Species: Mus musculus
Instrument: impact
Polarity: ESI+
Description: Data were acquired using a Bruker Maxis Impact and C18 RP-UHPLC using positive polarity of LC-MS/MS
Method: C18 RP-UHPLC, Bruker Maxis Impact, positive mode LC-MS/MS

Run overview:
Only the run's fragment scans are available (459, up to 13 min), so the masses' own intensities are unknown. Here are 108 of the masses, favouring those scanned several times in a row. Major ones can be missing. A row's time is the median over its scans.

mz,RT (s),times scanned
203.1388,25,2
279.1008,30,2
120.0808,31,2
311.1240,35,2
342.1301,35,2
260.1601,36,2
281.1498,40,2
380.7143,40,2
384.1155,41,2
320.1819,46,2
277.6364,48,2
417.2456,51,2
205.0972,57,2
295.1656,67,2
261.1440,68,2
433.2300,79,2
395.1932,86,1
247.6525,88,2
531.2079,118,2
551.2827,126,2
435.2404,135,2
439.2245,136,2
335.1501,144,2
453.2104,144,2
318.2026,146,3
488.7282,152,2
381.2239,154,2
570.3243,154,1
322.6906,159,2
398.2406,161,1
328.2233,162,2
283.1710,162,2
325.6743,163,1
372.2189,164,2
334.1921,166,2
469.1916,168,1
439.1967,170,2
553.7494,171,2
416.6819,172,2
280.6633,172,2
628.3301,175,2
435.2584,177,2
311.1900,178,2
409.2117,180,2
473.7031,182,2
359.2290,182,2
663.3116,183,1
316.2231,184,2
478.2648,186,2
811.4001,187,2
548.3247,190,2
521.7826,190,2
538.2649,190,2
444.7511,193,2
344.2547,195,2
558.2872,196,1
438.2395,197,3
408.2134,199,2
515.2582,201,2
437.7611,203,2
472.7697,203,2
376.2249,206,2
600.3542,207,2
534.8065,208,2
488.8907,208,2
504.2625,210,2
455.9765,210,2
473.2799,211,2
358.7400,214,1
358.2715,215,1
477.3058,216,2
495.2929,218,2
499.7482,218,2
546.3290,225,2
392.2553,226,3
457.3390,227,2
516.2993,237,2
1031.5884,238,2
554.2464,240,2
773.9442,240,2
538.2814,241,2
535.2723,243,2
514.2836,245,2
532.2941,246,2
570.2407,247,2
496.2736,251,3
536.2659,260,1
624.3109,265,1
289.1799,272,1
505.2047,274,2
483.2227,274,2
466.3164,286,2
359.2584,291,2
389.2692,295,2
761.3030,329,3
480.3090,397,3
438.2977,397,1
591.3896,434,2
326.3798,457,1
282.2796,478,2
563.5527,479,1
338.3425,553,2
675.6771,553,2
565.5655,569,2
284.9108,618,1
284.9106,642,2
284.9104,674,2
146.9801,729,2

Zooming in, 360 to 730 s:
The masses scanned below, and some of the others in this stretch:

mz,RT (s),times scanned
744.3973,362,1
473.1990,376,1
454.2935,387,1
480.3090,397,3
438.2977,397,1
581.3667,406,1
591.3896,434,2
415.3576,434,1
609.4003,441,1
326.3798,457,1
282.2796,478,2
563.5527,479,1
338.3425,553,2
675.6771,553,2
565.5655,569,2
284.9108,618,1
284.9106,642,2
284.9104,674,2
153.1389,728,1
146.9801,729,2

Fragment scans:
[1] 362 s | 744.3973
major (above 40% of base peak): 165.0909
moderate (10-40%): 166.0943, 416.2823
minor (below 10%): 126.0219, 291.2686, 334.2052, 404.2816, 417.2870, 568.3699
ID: C37H62NO12S+; most likely C37H61NO12S as [M+H]+. No structure assigned.
Peak assignments: 126.0219 C2H8NO3S+; 165.0909 C10H13O2+; 291.2686 C20H35O+; 334.2052 C16H32NO4S+; 404.2816 C21H42NO4S+; 416.2823 C22H42NO4S+; 568.3699 C27H54NO11+ loss of C10H8OS
Ranked candidates for C37H61NO12S [M+H]+: Cc1c(C)c2c(c(C)c1OC1OC(C(=O)O)C(O)C(O)C1O)CCC(C)(CCCC(C)CCCC(C)CCCC(C)C(=O)NCCS(=O)(=O)O)O2 (in silico): 0.21; none of these: 0.79

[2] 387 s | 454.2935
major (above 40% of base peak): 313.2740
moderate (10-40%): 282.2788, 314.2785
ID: LPE 16:0, C21H44NO7P, [M+H]+; lysophosphatidylethanolamine by its class-specific fragments.
Peak assignments: 282.2788 C18H36NO+ loss of C3H9O6P; 313.2740 C19H37O3+ loss of C2H8NO4P

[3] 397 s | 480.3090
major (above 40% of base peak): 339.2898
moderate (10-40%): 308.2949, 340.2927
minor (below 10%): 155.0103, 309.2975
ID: Lipid: LPE 18:1 (C23H46NO7P, [M+H]+).
Peak assignments: 155.0103 C3H8O5P+; 308.2949 C20H38NO+ loss of C3H9O6P; 339.2898 C21H39O3+ loss of C2H8NO4P

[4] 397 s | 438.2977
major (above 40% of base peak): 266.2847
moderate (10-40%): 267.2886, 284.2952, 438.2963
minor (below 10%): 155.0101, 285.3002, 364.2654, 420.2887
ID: C21H45NO6P+; most likely C21H44NO6P as [M+H]+. No structure assigned. Likely class: Glycerophospholipids.
Peak assignments: 155.0101 C3H8O5P+; 266.2847 C18H36N+ loss of C3H9O6P; 284.2952 C18H38NO+ loss of C3H7O5P; 420.2887 C21H43NO5P+ loss of H2O; 438.2963 C21H45NO6P+ precursor

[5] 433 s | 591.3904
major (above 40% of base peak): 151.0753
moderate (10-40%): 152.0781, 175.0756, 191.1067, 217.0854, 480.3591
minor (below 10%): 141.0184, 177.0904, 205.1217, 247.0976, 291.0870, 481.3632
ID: The ion is C34H55O8+.
Peak assignments: 141.0184 C6H5O4+; 151.0753 C9H11O2+; 175.0756 C11H11O2+; 177.0904 C11H13O2+; 191.1067 C12H15O2+; 205.1217 C13H17O2+; 217.0854 C13H13O3+; 291.0870 C15H15O6+; 480.3591 C32H48O3+•

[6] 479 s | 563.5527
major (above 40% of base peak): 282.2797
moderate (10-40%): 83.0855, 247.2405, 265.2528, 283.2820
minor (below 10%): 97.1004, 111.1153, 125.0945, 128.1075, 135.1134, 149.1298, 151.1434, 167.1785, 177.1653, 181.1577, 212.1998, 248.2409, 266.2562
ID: The ion is C36H71N2O2+.
Peak assignments: 83.0855 C6H11+; 97.1004 C7H13+; 128.1075 C7H14NO+; 135.1134 C5H15N2O2+; 167.1785 C12H23+; 181.1577 C12H21O+; 212.1998 C13H26NO+; 265.2528 C18H33O+; 282.2797 C18H36NO+

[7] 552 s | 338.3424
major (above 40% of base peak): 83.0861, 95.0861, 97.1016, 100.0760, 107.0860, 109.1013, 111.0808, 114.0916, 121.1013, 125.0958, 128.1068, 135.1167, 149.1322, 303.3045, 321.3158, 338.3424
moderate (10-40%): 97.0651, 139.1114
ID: Lipid FA 22:1 amide (C22H43NO, [M+H]+), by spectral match.
Peak assignments: 83.0861 C6H11+; 95.0861 C7H11+; 97.0651 C6H9O+; 97.1016 C7H13+; 100.0760 C5H10NO+; 107.0860 C8H11+; 109.1013 C8H13+; 111.0808 C7H11O+; 114.0916 C6H12NO+; 121.1013 C9H13+; 125.0958 C8H13O+; 128.1068 C7H14NO+; 135.1167 C10H15+; 139.1114 C9H15O+ loss of C13H29N; 149.1322 C11H17+; 303.3045 C22H39+ loss of H2O + NH3; 321.3158 C22H41O+ loss of NH3; 338.3424 C22H44NO+ precursor

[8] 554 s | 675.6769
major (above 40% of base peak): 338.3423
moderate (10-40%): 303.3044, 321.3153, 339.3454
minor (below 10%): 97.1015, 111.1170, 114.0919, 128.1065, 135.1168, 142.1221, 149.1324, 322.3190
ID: Elutes with scan 7, and the two masses fit one molecule, C22H43NO, as [M+H]+ there and [2M+H]+ here. So this ion is probably C44H87N2O2+.
Peak assignments: 97.1015 C7H13+; 111.1170 C8H15+; 114.0919 C6H12NO+; 128.1065 C7H14NO+; 135.1168 C10H15+; 142.1221 C8H16NO+; 149.1324 C11H17+; 303.3044 C22H39+; 321.3153 C22H41O+; 338.3423 C22H44NO+

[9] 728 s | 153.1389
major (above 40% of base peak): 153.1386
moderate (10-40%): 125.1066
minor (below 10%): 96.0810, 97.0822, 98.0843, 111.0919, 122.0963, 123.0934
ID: The ion is C9H17N2+.
Peak assignments: 96.0810 C6H10N+ loss of C3H7N; 111.0919 C6H11N2+ loss of C3H6; 122.0963 C8H12N+ loss of CH5N; 125.1066 C7H13N2+ loss of C2H4; 153.1386 C9H17N2+ precursor

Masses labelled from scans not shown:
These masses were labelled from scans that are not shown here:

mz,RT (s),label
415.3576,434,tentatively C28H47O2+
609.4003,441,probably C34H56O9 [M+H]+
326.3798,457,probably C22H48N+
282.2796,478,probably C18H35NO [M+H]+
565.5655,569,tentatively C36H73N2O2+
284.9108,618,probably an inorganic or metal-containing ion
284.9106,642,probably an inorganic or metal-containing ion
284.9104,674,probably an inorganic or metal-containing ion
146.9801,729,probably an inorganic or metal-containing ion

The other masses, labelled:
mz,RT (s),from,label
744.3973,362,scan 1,probably C37H61NO12S [M+H]+
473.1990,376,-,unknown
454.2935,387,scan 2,"LPE 16:0, C21H44NO7P [M+H]+"
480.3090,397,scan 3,"LPE 18:1, C23H46NO7P [M+H]+"
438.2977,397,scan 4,probably C21H44NO6P [M+H]+
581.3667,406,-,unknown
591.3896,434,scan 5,C34H55O8+
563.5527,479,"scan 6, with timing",probably [2M+H]+ of the molecule that gives 282.2796 (C18H35NO)
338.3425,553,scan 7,"putatively FA 22:1 amide, C22H43NO [M+H]+, usually a lab contaminant"
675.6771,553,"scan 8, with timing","probably [2M+H]+ of the molecule that gives 338.3425 (putatively FA 22:1 amide), usually a lab contaminant"
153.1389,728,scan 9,C9H17N2+

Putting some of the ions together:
- At 478 s, 2 masses probably come from one molecule, C18H35NO: 282.2796 [M+H]+ and 563.5527 [2M+H]+.
- At 553 s, 2 masses probably come from one molecule, putatively FA 22:1 amide (C22H43NO), usually a lab contaminant: 338.3425 [M+H]+ and 675.6771 [2M+H]+.